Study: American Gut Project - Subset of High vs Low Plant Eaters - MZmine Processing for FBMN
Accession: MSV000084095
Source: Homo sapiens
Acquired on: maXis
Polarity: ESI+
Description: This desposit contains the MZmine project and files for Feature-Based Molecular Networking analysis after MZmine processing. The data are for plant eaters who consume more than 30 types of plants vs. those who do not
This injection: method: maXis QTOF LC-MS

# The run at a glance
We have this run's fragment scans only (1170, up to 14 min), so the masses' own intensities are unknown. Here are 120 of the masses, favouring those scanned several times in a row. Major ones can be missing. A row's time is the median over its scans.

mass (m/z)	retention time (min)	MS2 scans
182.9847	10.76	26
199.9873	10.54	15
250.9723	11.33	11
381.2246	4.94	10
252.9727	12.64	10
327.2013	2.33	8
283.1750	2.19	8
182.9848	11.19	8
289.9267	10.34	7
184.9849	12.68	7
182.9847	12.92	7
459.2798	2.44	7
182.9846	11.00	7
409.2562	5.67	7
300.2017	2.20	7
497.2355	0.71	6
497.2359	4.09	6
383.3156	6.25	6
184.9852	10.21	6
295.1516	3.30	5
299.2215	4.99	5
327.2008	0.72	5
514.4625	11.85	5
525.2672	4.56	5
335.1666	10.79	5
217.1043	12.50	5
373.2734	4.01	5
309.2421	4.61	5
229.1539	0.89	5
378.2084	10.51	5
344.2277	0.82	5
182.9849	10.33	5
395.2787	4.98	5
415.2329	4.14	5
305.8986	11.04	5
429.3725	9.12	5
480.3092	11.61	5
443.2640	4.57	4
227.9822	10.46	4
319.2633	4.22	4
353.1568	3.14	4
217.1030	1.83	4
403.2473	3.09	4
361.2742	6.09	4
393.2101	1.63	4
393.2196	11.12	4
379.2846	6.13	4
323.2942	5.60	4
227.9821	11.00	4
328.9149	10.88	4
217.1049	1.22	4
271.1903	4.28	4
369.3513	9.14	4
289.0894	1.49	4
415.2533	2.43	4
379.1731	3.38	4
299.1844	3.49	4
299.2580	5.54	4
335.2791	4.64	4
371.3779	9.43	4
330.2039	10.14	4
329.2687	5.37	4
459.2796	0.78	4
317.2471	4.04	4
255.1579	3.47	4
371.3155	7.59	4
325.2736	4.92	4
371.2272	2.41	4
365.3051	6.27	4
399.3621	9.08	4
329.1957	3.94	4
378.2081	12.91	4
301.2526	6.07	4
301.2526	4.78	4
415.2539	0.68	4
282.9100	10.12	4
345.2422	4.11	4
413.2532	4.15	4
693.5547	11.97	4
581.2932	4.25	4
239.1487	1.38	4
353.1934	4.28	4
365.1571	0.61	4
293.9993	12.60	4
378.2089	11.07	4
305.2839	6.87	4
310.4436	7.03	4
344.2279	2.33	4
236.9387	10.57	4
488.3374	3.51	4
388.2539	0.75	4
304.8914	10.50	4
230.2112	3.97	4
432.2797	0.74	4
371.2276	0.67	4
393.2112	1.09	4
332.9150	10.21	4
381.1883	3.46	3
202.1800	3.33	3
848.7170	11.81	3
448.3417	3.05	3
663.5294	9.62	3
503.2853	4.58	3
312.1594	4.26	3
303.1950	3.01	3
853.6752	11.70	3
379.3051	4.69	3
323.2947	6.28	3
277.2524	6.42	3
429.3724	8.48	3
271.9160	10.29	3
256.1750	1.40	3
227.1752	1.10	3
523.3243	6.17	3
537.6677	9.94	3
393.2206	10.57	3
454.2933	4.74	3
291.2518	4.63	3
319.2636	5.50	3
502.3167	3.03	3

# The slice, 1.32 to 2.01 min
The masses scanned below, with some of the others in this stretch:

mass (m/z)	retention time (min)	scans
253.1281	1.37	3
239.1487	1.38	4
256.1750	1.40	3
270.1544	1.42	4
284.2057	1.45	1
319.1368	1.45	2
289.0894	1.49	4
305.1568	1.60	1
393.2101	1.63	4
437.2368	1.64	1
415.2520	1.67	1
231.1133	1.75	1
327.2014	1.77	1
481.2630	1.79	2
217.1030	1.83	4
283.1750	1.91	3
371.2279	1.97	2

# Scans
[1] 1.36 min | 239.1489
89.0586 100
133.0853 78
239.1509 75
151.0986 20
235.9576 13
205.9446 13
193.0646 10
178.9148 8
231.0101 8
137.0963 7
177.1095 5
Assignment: Tentative formulas, best first: C10H23O6+ 0.64. The first would be C10H22O6 as [M+H]+. Assuming C10H23O6+: peaks explained: 137.0963 C9H13O+, 133.0853 C6H13O3+, 89.0586 C4H9O2+. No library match.

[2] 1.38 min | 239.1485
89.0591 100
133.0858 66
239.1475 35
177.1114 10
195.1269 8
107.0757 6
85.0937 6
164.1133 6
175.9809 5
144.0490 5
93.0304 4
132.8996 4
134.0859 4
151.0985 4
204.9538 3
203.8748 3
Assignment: [M+H]+ of C10H22O6, probably pentaethylene glycol, OCCOCCOCCOCCOCCO. Class: Organooxygen compounds. This scan alone may not settle the call.
Ranked candidates for C10H22O6 [M+H]+: pentaethylene glycol, OCCOCCOCCOCCOCCO 0.86; not listed 0.14
Assigned peaks: 89.0591: C4H9O2+ from *CCOCCO; 133.0858: C6H13O3+ from *CCOCCOCCO; 177.1114: C8H17O4+ from *CCOCCOCCOCCO; 239.1475: precursor

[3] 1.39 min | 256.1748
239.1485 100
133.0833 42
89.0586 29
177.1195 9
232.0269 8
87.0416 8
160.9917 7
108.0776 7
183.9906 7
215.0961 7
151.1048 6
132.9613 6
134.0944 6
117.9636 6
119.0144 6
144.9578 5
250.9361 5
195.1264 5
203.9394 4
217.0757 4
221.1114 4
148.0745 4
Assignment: Comes out with scan 2, and together they fit one molecule, C10H22O6, as [M+H]+ there and [M+NH4]+ here. The ion is then C10H26NO6+.
Ranked candidates for C10H22O6 [M+NH4]+: pentaethylene glycol, OCCOCCOCCOCCOCCO 0.20; not listed 0.80
Assigned peaks: 89.0586: C4H9O2+; 239.1485: C10H23O6+

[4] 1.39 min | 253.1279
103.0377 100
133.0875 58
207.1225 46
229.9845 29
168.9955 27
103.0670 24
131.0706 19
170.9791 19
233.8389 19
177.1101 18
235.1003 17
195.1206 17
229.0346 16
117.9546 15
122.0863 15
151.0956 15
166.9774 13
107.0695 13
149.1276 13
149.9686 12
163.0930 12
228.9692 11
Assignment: Best ion formula, uncertain: C10H21O7+. Much of the strong signal is not assigned to this ion.

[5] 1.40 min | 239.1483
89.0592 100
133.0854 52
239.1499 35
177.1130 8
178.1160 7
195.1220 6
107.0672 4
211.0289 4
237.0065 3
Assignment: [M+H]+ of C10H22O6, probably pentaethylene glycol, OCCOCCOCCOCCOCCO. Class: Organooxygen compounds. This scan alone may not settle the call.
Ranked candidates for C10H22O6 [M+H]+: pentaethylene glycol, OCCOCCOCCOCCOCCO 0.86; not listed 0.14
Assigned peaks: 89.0592: C4H9O2+ from *CCOCCO; 133.0854: C6H13O3+ from *CCOCCOCCO; 195.1220: C8H19O5+; 239.1499: precursor

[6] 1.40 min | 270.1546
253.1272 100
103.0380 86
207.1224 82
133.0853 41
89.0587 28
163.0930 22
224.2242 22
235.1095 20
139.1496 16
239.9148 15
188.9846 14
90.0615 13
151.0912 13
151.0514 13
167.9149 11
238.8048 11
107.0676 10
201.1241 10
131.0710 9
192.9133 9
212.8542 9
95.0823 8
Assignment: Best ion formula, uncertain: C10H24NO7+.
Assigned peaks: 89.0587: C4H9O2+; 103.0380: C4H7O3+; 133.0853: C6H13O3+; 207.1224: C9H19O5+; 253.1272: C10H21O7+

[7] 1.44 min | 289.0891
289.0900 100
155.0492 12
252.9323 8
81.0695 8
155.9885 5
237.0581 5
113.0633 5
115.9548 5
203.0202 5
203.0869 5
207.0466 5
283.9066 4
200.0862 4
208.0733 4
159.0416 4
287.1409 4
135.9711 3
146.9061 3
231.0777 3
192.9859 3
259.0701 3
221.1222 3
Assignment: Mass differences fit C3H2O3 to 203.0869. Low-mass fragments fit 81.0695 C6H9+. Formula: undetermined. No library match.

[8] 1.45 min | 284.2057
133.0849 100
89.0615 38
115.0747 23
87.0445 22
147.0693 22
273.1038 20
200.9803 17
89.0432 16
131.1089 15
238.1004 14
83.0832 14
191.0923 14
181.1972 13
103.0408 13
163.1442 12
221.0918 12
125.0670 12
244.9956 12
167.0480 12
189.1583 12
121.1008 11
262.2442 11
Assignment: Low-mass fragments fit 121.1008 C9H13+. Formula: undetermined. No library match.

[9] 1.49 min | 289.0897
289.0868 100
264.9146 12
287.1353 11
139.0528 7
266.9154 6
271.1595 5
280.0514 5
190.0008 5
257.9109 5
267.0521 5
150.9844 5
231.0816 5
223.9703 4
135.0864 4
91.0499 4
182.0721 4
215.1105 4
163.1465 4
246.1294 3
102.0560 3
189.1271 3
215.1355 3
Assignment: Formula: undetermined. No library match.

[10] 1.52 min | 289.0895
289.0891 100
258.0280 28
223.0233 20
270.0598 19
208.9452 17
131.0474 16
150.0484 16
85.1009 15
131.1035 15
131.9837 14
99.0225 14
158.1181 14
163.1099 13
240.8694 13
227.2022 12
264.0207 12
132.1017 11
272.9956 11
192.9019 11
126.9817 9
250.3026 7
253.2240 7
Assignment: Low-mass fragments fit 85.1009 C6H13+. Formula: undetermined. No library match.

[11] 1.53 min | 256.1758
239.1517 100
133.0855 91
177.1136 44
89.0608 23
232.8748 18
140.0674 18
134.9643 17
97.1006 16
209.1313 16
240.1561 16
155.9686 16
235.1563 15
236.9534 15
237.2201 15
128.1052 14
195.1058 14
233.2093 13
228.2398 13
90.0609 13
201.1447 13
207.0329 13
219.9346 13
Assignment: Elutes with scan 2, and the two masses fit one molecule, C10H22O6, as [M+H]+ there and [M+NH4]+ here. That would make the ion C10H26NO6+.

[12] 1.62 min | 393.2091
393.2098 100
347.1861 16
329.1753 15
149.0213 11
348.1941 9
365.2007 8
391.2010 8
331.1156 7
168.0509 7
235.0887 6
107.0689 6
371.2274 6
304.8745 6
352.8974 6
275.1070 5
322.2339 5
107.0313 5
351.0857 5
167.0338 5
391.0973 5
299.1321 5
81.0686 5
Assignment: The ion is C16H34NaO9+. Another ion of the same compound would help confirm this.

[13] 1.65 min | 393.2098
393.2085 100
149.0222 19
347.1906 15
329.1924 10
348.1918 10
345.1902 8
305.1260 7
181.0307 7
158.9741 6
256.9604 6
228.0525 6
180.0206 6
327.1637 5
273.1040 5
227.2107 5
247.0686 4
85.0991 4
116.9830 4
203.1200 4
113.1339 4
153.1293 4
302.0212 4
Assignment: Best ion formula, uncertain: C16H34NaO9+. Another ion of the same compound would help confirm this.

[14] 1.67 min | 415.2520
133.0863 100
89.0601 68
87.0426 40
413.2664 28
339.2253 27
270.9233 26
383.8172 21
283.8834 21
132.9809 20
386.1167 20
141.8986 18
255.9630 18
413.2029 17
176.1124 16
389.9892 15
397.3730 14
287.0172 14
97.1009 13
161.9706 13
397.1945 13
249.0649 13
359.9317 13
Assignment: [M+H]+ of C18H38O10; best candidate, uncertain: Nonaethylene glycol, OCCOCCOCCOCCOCCOCCOCCOCCOCCO. Much of the strong signal is not assigned to this ion.

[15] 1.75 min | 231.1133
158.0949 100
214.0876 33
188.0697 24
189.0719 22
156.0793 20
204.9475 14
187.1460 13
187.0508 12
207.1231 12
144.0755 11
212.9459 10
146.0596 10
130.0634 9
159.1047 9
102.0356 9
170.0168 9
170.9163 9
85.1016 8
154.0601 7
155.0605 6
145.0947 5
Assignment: Low-mass fragments fit 156.0793 C11H10N+, 85.1016 C6H13+. Formula: undetermined. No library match.

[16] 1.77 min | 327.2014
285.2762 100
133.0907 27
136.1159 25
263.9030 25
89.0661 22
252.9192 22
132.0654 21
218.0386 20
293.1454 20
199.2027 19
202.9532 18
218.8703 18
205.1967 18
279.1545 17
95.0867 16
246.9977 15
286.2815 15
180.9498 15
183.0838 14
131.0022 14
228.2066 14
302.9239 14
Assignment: Best ion formula, uncertain: C14H31O8+. This scan alone may not settle the call. Much of the strong signal is not assigned to this ion.

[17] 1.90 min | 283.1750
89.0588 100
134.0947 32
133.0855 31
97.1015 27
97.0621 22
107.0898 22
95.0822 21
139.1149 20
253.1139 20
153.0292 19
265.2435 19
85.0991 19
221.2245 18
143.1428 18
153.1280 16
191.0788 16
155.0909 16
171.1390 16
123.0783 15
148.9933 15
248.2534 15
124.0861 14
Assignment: [M+H]+ of C12H26O7; best candidate, uncertain: Hexaethylene glycol, OCCOCCOCCOCCOCCOCCO. Much of the strong signal is not assigned to this ion.

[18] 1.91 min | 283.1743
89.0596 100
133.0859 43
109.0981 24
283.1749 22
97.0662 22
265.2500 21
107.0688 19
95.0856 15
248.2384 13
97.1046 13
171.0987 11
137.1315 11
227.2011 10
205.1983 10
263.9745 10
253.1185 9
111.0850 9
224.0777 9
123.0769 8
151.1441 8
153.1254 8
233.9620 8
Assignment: [M+H]+ of C12H26O7; best candidate, uncertain: Hexaethylene glycol, OCCOCCOCCOCCOCCOCCO.
Ranked candidates for C12H26O7 [M+H]+: Hexaethylene glycol, OCCOCCOCCOCCOCCOCCO 0.58; not listed 0.42
Assigned peaks: 89.0596: C4H9O2+; 95.0856: C7H11+; 133.0859: C6H13O3+; 137.1315: C10H17+; 283.1749: precursor

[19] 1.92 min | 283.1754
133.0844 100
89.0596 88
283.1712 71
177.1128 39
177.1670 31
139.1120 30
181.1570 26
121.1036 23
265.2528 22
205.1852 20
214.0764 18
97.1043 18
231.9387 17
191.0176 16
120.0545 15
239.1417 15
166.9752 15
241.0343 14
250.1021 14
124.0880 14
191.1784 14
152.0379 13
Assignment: Low-mass fragments fit 120.0545 C6H6N3+, 89.0596 C4H9O2+. Commonly read as 89.0596 (polyethylene glycol unit), though other structures fit. Formula: undetermined. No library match.

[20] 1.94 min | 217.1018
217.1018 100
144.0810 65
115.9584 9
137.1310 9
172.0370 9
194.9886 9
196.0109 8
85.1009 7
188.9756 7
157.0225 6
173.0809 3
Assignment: Low-mass fragments fit 85.1009 C6H13+. Formula: undetermined. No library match.

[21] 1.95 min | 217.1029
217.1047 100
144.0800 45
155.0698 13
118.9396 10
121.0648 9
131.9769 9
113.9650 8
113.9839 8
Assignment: Formula: undetermined. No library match.

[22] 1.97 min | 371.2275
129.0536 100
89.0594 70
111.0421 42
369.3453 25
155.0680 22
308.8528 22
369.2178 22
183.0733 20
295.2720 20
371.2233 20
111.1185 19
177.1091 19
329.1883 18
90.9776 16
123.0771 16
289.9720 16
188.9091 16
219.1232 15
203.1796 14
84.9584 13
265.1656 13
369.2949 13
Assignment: Best ion formula, uncertain: C16H35O9+. This scan alone may not settle the call. Much of the strong signal is not assigned to this ion.

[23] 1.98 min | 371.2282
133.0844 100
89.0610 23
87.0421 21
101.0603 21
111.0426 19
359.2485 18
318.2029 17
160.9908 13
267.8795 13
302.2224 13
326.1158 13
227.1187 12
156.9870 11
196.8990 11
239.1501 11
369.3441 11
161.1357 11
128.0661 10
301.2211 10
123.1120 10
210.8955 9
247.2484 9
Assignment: Best ion formula, uncertain: C16H35O9+. This scan alone may not settle the call.

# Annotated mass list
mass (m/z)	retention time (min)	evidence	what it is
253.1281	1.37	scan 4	tentatively C10H21O7+ (the spectrum may be mixed)
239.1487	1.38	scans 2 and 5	likely pentaethylene glycol, C10H22O6 [M+H]+, usually a lab contaminant
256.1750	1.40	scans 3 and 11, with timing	probably [M+NH4]+ of the molecule that gives 239.1487 (likely pentaethylene glycol), usually a lab contaminant
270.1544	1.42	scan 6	tentatively C10H24NO7+
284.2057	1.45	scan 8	no label
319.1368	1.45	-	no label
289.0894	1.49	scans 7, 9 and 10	no label
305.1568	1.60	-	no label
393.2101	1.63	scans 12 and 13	probably C16H34NaO9+
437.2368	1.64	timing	probably [M+Na]+ of the molecule that gives 415.2520 (tentatively Nonaethylene glycol), usually a lab contaminant
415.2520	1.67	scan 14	tentatively Nonaethylene glycol, C18H38O10 [M+H]+ (the spectrum may be mixed), usually a lab contaminant
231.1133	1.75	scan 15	no label
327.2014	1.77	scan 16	tentatively C14H31O8+ (the spectrum may be mixed), in a PEG-type series, so probably a contaminant
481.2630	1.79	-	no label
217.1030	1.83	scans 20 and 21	no label
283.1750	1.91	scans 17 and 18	tentatively Hexaethylene glycol, C12H26O7 [M+H]+ (the spectrum may be mixed), usually a lab contaminant
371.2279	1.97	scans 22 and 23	tentatively C16H35O9+ (the spectrum may be mixed), in a PEG-type series, so probably a contaminant

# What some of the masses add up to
- At 1.38 min, 2 masses probably come from one molecule, likely pentaethylene glycol (C10H22O6), usually a lab contaminant: 239.1487 [M+H]+ and 256.1750 [M+NH4]+.
- At 1.67 min, 2 masses probably come from one molecule, tentatively Nonaethylene glycol (C18H38O10), usually a lab contaminant: 415.2520 [M+H]+ and 437.2368 [M+Na]+.